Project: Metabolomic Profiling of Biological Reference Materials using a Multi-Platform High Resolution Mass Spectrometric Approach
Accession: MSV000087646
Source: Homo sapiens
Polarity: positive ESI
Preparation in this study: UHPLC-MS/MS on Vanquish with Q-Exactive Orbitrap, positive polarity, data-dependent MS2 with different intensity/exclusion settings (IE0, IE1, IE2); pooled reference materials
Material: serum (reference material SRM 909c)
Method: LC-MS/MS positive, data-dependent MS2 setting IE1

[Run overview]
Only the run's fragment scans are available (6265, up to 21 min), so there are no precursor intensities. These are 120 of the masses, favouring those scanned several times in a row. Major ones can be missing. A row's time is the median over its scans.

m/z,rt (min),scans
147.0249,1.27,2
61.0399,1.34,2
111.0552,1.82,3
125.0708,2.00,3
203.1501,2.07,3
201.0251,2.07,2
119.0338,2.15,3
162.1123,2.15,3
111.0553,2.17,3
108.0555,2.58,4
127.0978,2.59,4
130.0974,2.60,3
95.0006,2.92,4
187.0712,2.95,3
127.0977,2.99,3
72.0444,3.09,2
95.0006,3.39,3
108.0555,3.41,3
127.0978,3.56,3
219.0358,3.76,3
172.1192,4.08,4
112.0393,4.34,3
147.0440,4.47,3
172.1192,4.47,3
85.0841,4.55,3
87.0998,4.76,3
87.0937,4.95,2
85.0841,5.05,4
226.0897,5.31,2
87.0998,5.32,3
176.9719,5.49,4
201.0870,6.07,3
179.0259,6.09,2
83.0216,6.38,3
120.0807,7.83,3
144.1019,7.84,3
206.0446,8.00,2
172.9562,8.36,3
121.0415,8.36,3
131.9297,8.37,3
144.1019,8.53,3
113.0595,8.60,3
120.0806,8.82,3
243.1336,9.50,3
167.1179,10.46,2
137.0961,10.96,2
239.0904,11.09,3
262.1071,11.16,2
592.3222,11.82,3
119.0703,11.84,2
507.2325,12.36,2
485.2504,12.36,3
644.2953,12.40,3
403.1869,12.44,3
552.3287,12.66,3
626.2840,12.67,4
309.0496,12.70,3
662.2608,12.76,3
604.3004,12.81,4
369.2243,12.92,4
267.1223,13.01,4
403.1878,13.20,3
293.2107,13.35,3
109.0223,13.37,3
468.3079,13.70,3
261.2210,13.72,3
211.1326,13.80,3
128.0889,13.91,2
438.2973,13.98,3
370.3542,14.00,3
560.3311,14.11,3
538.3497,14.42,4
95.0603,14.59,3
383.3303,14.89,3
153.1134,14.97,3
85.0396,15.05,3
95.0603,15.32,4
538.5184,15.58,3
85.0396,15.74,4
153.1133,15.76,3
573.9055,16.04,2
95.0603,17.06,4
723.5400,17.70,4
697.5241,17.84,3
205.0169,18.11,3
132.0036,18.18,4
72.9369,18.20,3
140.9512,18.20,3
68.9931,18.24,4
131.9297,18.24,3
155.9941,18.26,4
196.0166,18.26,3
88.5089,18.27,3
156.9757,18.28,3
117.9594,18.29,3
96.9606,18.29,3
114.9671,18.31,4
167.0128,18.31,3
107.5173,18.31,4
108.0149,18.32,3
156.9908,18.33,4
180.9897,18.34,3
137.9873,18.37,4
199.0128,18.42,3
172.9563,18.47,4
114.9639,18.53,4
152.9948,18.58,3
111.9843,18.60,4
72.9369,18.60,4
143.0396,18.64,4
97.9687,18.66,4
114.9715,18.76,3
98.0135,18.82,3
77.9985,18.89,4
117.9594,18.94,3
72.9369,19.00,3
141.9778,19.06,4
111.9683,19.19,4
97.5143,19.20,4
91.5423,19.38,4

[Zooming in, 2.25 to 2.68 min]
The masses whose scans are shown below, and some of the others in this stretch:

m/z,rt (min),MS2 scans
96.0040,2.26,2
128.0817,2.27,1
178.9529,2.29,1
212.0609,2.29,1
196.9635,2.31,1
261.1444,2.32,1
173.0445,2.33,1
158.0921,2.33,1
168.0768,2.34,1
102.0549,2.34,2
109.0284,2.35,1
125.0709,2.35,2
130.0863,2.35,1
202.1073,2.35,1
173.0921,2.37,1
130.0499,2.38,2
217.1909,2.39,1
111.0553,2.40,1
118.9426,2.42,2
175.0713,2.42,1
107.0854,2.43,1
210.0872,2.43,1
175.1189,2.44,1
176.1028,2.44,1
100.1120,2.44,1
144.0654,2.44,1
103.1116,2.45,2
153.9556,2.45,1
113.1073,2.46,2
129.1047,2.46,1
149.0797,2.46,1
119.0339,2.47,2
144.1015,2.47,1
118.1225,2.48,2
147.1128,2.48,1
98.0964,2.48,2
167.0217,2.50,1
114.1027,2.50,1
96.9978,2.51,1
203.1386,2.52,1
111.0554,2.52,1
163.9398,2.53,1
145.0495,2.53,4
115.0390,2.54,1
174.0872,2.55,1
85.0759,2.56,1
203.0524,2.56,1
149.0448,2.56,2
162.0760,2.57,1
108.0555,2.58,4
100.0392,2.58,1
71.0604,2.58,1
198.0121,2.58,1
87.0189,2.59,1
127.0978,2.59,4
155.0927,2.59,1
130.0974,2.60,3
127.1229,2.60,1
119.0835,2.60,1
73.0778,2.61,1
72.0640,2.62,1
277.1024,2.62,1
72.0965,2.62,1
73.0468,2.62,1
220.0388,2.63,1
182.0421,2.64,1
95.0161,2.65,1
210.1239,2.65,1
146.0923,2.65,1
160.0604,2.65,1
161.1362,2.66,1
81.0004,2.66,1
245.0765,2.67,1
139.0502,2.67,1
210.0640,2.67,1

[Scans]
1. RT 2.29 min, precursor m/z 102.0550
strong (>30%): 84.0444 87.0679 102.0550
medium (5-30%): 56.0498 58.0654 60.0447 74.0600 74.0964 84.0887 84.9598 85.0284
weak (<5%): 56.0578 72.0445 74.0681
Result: Ion formula C4H8NO2+; adduct and structure open.
Fragment ions: 56.0498 C3H6N+ | 58.0654 C3H8N+ | 60.0447 C2H6NO+ | 72.0445 C3H6NO+ | 74.0600 C3H8NO+ | 84.0444 C4H6NO+ | 85.0284 C4H5O2+ | 102.0550 C4H8NO2+ (precursor)
Structure candidates, most likely first: .gamma.-Amino-.beta.-hydroxybutyric acid, NCC(O)CC(=O)O as [M+H-H2O]+: 0.23 | 4-aminooxolan-2-one, NC1COC(=O)C1 as [M+H]+: 0.15 | beta-Homoserine, NC(CO)CC(=O)O as [M+H-H2O]+: 0.06 | none of these: 0.56

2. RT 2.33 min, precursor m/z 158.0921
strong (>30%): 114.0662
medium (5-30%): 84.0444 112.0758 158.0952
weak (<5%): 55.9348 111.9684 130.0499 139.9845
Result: Tentative composition C6H12N3O2+.
Fragment ions: 84.0444 C4H6NO+ | 114.0662 C4H8N3O+

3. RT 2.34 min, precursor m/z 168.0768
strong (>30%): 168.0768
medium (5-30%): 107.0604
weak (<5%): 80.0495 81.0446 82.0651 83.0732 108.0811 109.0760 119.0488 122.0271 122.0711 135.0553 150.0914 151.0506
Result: C7H10N3O2+; most likely C7H9N3O2 as [M+H]+. No structure assigned.
Fragment ions: 80.0495 C5H6N+ | 81.0446 C4H5N2+ | 82.0651 C5H8N+ | 107.0604 C6H7N2+ | 109.0760 C6H9N2+ | 119.0488 C6H5N3+• | 122.0711 C6H8N3+ | 151.0506 C7H7N2O2+ | 168.0768 C7H10N3O2+ (precursor)

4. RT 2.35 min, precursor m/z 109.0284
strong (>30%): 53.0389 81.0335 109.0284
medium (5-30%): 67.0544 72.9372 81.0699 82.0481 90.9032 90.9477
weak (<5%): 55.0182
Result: Ion formula C6H5O2+; adduct and structure open.
Fragment ions: 53.0389 C4H5+ | 81.0335 C5H5O+ | 109.0284 C6H5O2+ (precursor)
Structure candidates, most likely first: 5-Hydroxymethyl-2-furancarboxaldehyde, O=Cc1ccc(CO)o1 as [M+H-H2O]+: 0.09 | pyrylium-3-carbaldehyde, O=Cc1ccc[o+]c1 as [M]+: 0.04 | 1,4-benzoquinone, O=C1C=CC(=O)C=C1 as [M+H]+: 0.04 | 4-oxohexa-2,5-dienoic acid, C=CC(=O)C=CC(=O)O as [M+H-H2O]+: 0.04 | none of these: 0.79

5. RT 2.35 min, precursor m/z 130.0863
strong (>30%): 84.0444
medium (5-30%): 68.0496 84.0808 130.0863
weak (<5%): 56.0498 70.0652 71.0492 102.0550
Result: Ion formula C6H12NO2+; adduct and structure open. Class: Carboxylic acids and derivatives. May be an in-source fragment.
Fragment ions: 56.0498 C3H6N+ | 68.0496 C4H6N+ | 84.0444 C4H6NO+ | 84.0808 C5H10N+ | 130.0863 C6H12NO2+ (precursor)

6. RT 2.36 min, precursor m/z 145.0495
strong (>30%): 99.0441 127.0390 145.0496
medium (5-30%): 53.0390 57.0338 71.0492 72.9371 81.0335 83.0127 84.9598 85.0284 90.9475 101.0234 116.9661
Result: Ion formula C6H9O4+; adduct and structure open.
Fragment ions: 53.0390 C4H5+ | 57.0338 C3H5O+ | 71.0492 C4H7O+ | 81.0335 C5H5O+ | 83.0127 C4H3O2+ | 85.0284 C4H5O2+ | 99.0441 C5H7O2+ | 101.0234 C4H5O3+ | 127.0390 C6H7O3+ | 145.0496 C6H9O4+ (precursor)

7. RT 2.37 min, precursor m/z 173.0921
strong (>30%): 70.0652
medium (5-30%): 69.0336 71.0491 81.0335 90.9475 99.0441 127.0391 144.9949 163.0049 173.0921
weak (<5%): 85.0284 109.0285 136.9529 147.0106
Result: C7H13N2O3+; most likely C7H12N2O3 as [M+H]+. No structure assigned. Class: Carboxylic acids and derivatives.
Fragment ions: 69.0336 C4H5O+ | 70.0652 C4H8N+ | 71.0491 C4H7O+ | 81.0335 C5H5O+ | 99.0441 C5H7O2+ | 127.0391 C6H7O3+ | 173.0921 C7H13N2O3+ (precursor)

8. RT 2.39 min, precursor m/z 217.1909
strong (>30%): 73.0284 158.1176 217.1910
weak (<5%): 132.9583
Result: Tentative composition C11H25N2O2+.
Fragment ions: 73.0284 C3H5O2+ | 158.1176 C8H16NO2+ | 217.1910 C11H25N2O2+ (precursor)

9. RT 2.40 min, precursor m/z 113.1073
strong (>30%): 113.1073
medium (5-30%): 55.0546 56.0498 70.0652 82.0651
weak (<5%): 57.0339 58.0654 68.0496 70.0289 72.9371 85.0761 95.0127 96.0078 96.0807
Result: C6H13N2+; most likely C6H12N2 as [M+H]+. No structure assigned.
Fragment ions: 55.0546 C4H7+ | 56.0498 C3H6N+ | 58.0654 C3H8N+ | 68.0496 C4H6N+ | 70.0652 C4H8N+ | 82.0651 C5H8N+ | 85.0761 C4H9N2+ | 96.0807 C6H10N+ | 113.1073 C6H13N2+ (precursor)

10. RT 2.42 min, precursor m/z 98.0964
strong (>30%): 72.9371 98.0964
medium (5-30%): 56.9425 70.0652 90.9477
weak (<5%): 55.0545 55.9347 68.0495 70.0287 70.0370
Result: Ion formula C6H12N+; adduct and structure open.

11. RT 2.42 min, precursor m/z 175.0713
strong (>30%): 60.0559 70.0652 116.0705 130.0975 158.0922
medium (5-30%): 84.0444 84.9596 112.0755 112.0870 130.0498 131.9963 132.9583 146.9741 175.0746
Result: Ion formula C6H11N2O4+; adduct and structure open.

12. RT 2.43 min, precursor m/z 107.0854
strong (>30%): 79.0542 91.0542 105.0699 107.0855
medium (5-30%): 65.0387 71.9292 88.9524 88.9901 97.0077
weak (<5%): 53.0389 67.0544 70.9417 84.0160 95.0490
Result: Ion formula C8H11+; adduct and structure open.
Fragment ions: 53.0389 C4H5+ | 65.0387 C5H5+ | 67.0544 C5H7+ | 79.0542 C6H7+ | 91.0542 C7H7+ | 107.0855 C8H11+ (precursor)
Structure candidates for C8H12O [M+H-H2O]+, most likely first: 2,5-dimethylcyclohexa-2,4-dien-1-ol, CC1=CC=C(C)C(O)C1: 0.07 | 1,5-dimethylcyclohexa-2,4-dien-1-ol, CC1=CC=CC(C)(O)C1: 0.06 | 1,4-dimethylcyclohexa-2,4-dien-1-ol, CC1=CCC(C)(O)C=C1: 0.05 | none of these: 0.82

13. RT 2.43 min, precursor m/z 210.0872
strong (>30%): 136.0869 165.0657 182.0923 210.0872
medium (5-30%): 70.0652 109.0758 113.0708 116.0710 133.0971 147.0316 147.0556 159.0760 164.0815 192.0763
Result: Ion formula C9H12N3O3+; adduct and structure open.
Fragment ions: 70.0652 C4H8N+ | 109.0758 C6H9N2+ | 113.0708 C5H9N2O+ | 116.0710 C5H10NO2+ | 136.0869 C7H10N3+ | 147.0316 C8H5NO2+• | 147.0556 C8H7N2O+ | 164.0815 C8H10N3O+ | 165.0657 C8H9N2O2+ | 182.0923 C8H12N3O2+ | 192.0763 C9H10N3O2+ | 210.0872 C9H12N3O3+ (precursor)

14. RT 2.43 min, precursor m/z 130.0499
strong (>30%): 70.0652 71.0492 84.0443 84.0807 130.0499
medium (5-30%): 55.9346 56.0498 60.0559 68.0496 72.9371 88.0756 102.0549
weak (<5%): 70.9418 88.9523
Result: Ion formula C5H8NO3+; adduct and structure open. Class: Carboxylic acids and derivatives.
Fragment ions: 56.0498 C3H6N+ | 68.0496 C4H6N+ | 71.0492 C4H7O+ | 84.0443 C4H6NO+ | 102.0549 C4H8NO2+ | 130.0499 C5H8NO3+ (precursor)
Structure candidates, most likely first: Pyroglutamic acid, O=C1CCC(C(=O)O)N1 as [M+H]+: 0.40 | glutamic acid, NC(CCC(=O)O)C(=O)O as [M+H-H2O]+: 0.13 | 4-Oxoproline, O=C1CNC(C(=O)O)C1 as [M+H]+: 0.05 | none of these: 0.42

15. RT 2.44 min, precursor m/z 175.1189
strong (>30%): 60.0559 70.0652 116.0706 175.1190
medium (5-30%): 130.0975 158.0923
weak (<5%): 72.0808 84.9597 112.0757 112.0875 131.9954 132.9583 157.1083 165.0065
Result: Neutral formula C6H14N4O2 ([M+H]+); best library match Arginine, SMILES N=C(N)NCCCC(N)C(=O)O. Class: Carboxylic acids and derivatives.
Fragment ions: 70.0652 C4H8N+ | 72.0808 C4H10N+ | 112.0875 C5H10N3+ | 116.0706 C5H10NO2+ (*CCCC(N)C(=O)O) | 130.0975 C5H12N3O+ | 157.1083 C6H13N4O+ | 158.0923 C6H12N3O2+ | 175.1190 C6H15N4O2+ (precursor)

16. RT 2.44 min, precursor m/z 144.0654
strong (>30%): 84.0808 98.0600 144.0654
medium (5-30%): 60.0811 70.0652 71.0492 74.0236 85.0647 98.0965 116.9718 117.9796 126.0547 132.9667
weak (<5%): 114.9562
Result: Ion formula C6H10NO3+; adduct and structure open. Class: Carboxylic acids and derivatives.
Fragment ions: 60.0811 C3H10N+ | 70.0652 C4H8N+ | 71.0492 C4H7O+ | 74.0236 C2H4NO2+ | 85.0647 C5H9O+ | 98.0600 C5H8NO+ | 126.0547 C6H8NO2+ | 144.0654 C6H10NO3+ (precursor)

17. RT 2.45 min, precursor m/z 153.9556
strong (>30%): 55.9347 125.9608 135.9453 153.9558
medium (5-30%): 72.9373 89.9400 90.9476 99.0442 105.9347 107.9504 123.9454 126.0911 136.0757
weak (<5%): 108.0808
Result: Likely iron adduct ion: FeC2H5NO2Na+.

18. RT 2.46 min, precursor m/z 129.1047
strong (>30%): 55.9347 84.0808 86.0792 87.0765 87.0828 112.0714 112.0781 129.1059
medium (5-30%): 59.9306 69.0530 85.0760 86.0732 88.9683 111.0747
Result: Precursor loses NH3 to 112.0781.

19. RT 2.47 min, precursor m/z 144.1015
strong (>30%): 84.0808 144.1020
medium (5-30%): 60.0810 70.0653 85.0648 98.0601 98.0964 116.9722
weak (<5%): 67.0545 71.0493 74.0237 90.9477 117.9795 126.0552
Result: Ion formula C7H14NO2+; adduct and structure open.
Fragment ions: 60.0810 C3H10N+ | 67.0545 C5H7+ | 70.0653 C4H8N+ | 71.0493 C4H7O+ | 74.0237 C2H4NO2+ | 84.0808 C5H10N+ | 85.0648 C5H9O+ | 98.0601 C5H8NO+ | 98.0964 C6H12N+ | 144.1020 C7H14NO2+ (precursor)

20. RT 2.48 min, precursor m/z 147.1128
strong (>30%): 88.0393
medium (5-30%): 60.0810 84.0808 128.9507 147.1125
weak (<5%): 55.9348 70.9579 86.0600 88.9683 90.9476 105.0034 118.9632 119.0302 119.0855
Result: Ion formula C6H15N2O2+; adduct and structure open.
Fragment ions: 60.0810 C3H10N+ | 84.0808 C5H10N+ | 88.0393 C3H6NO2+ | 147.1125 C6H15N2O2+ (precursor)
Structure candidates, most likely first: Carbamylcholine, C[N+](C)(C)CCOC(N)=O as [M]+: 0.43 | [(2S)-2-amino-2-carboxyethyl]-trimethylazanium, C[N+](C)(C)CC(N)C(=O)O as [M]+: 0.32 | Mildronate, C[N+](C)(C)NCCC(=O)[O-] as [M+H]+: 0.05 | none of these: 0.20

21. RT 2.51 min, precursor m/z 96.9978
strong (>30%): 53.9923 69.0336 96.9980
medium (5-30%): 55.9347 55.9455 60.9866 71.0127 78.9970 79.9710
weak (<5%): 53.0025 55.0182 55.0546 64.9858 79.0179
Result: Precursor loses HNCO to 53.9923.

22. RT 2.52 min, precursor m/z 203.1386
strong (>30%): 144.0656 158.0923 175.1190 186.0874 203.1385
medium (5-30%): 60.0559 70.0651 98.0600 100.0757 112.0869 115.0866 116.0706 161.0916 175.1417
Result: Ion formula C9H19N2O3+; adduct and structure open. A better scan would help confirm this.

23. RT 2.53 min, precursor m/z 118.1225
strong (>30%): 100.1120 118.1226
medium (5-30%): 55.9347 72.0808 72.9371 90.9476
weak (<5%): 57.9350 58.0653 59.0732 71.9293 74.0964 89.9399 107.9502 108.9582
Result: Ion formula C6H16NO+; adduct and structure open. Class: Organonitrogen compounds.
Fragment ions: 58.0653 C3H8N+ | 72.0808 C4H10N+ | 74.0964 C4H12N+ | 100.1120 C6H14N+ | 118.1226 C6H16NO+ (precursor)
Structure candidates for C6H15NO [M+H]+, most likely first: N,N-Diethylethanolamine, CCN(CC)CCO: 0.33 | none of these: 0.67

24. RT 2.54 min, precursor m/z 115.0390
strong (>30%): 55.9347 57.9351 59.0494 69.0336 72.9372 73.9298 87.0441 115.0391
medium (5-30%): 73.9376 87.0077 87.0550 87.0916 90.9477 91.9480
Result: C5H7O3+; most likely C5H6O3 as [M+H]+. No structure assigned. Some main peaks are unassigned, so the spectrum may be mixed.

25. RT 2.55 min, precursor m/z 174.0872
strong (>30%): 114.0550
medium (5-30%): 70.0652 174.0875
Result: Ion formula C6H12N3O3+; adduct and structure open.
Fragment ions: 70.0652 C4H8N+ | 114.0550 C5H8NO2+ | 174.0875 C6H12N3O3+ (precursor)
Structure candidates for C6H11N3O3 [M+H]+, most likely first: 2-oxoarginine, N=C(N)NCCCC(=O)C(=O)O: 0.41 | none of these: 0.59

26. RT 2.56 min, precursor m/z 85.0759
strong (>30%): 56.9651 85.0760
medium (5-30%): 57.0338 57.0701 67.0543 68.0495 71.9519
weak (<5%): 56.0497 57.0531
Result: Tentative composition C4H9N2+. May be an in-source fragment.

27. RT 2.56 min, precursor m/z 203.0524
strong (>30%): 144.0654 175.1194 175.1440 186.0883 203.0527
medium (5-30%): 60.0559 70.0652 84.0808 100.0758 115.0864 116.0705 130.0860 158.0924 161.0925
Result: Unassigned.

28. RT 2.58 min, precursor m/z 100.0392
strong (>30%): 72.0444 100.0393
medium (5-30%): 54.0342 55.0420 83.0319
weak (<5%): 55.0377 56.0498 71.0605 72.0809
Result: C4H6NO2+; most likely C4H5NO2 as [M+H]+. No structure assigned.
Fragment ions: 54.0342 C3H4N+ | 72.0444 C3H6NO+ | 100.0393 C4H6NO2+ (precursor)
Structure candidates for C4H5NO2 [M+H]+, most likely first: Succinimide, O=C1CCC(=O)N1: 0.33 | 5-iminooxolan-2-one, N=C1CCC(=O)O1: 0.12 | none of these: 0.55

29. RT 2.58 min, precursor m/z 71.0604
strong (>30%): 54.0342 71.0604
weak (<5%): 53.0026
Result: Tentatively Aminopropionitrile, N#CCCN or a related isomer (C3H6N2, [M+H]+). Class: Organonitrogen compounds.
Fragment ions: 54.0342 C3H4N+ | 71.0604 C3H7N2+ (precursor)
Structure candidates for C3H6N2 [M+H]+, most likely first: Aminopropionitrile, N#CCCN: 0.47 | none of these: 0.53

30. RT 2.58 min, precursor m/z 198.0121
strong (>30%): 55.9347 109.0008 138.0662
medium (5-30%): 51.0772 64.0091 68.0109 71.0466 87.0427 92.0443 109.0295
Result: Tentative composition C4H5N3NaO5+. This ion alone may not settle the call.

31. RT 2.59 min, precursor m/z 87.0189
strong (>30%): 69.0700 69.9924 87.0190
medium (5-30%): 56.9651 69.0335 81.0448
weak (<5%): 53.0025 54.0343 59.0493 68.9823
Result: C2H3N2O2+; most likely C2H2N2O2 as [M+H]+. No structure assigned.
Fragment ions: 69.9924 C2NO2+ | 87.0190 C2H3N2O2+ (precursor)

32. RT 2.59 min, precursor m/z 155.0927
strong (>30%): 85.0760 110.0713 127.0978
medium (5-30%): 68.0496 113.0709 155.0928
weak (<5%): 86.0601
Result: C6H11N4O+; most likely C6H10N4O as [M+H]+. No structure assigned.
Fragment ions: 68.0496 C4H6N+ | 85.0760 C4H9N2+ | 86.0601 C4H8NO+ | 110.0713 C5H8N3+ | 113.0709 C5H9N2O+ | 127.0978 C5H11N4+ | 155.0928 C6H11N4O+ (precursor)

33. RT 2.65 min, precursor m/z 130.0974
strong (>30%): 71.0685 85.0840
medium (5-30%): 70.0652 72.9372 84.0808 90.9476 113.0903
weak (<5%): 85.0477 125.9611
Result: Tentative composition C5H12N3O+. Some main peaks are unassigned, so the spectrum may be mixed.

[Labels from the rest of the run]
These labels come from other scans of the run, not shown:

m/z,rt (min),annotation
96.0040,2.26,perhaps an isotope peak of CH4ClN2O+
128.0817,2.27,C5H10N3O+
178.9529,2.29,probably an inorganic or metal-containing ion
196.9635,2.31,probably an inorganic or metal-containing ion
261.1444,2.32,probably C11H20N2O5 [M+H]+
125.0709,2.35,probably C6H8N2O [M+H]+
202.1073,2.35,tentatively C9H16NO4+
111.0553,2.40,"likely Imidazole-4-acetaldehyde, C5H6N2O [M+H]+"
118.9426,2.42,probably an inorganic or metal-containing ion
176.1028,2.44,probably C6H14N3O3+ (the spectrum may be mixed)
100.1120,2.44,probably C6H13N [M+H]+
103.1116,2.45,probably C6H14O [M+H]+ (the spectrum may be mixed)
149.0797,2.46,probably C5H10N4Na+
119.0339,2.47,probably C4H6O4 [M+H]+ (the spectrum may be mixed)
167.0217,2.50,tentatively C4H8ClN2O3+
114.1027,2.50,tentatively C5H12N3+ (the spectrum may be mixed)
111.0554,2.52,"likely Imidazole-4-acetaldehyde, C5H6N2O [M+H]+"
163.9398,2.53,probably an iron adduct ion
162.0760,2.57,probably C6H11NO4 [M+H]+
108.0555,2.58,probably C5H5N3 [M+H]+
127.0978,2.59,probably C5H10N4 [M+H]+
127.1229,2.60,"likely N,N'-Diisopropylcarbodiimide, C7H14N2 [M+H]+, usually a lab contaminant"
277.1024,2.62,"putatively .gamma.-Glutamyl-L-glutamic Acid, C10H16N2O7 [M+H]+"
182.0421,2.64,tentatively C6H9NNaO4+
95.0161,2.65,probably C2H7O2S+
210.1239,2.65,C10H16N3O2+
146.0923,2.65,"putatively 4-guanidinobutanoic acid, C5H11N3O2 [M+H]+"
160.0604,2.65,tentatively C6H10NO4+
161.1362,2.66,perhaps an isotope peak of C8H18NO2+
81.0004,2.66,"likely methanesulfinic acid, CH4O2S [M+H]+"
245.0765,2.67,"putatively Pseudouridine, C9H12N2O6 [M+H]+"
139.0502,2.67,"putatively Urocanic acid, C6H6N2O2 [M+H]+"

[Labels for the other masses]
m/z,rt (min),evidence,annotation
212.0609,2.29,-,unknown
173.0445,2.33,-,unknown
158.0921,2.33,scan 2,tentatively C6H12N3O2+
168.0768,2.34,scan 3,probably C7H9N3O2 [M+H]+
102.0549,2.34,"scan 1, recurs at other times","C4H8NO2+ (perhaps background, or a peak's tail)"
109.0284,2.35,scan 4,C6H5O2+
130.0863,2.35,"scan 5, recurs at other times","C6H12NO2+ (perhaps background, or a peak's tail)"
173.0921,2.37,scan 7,probably C7H12N2O3 [M+H]+
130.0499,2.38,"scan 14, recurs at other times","C5H8NO3+ (perhaps background, or a peak's tail)"
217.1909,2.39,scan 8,tentatively C11H25N2O2+
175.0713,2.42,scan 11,probably C6H11N2O4+
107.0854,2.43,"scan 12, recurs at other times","C8H11+ (perhaps background, or a peak's tail)"
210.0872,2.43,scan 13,C9H12N3O3+
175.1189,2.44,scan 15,"putatively Arginine, C6H14N4O2 [M+H]+"
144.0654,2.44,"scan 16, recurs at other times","C6H10NO3+ (perhaps background, or a peak's tail)"
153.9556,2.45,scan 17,probably an iron adduct ion
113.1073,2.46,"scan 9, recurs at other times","probably C6H12N2 [M+H]+ (perhaps background, or a peak's tail)"
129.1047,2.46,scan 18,unknown
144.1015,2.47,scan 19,C7H14NO2+
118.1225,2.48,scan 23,C6H16NO+
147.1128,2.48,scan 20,C6H15N2O2+
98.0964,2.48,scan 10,probably C6H12N+
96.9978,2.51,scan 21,unknown
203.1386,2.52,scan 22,probably C9H19N2O3+
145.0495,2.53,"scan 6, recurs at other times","C6H9O4+ (perhaps background, or a peak's tail)"
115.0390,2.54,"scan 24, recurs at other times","probably C5H6O3 [M+H]+ (the spectrum may be mixed) (perhaps background, or a peak's tail)"
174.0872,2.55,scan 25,C6H12N3O3+
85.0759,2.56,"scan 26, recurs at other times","tentatively C4H9N2+ (perhaps background, or a peak's tail)"
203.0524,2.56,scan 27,unknown
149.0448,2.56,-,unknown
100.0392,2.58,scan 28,probably C4H5NO2 [M+H]+
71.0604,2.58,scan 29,"tentatively Aminopropionitrile or an isomer, C3H6N2 [M+H]+"
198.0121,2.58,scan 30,tentatively C4H5N3NaO5+
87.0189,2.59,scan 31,probably C2H2N2O2 [M+H]+
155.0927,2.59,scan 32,probably C6H10N4O [M+H]+
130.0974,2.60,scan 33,tentatively C5H12N3O+ (the spectrum may be mixed)
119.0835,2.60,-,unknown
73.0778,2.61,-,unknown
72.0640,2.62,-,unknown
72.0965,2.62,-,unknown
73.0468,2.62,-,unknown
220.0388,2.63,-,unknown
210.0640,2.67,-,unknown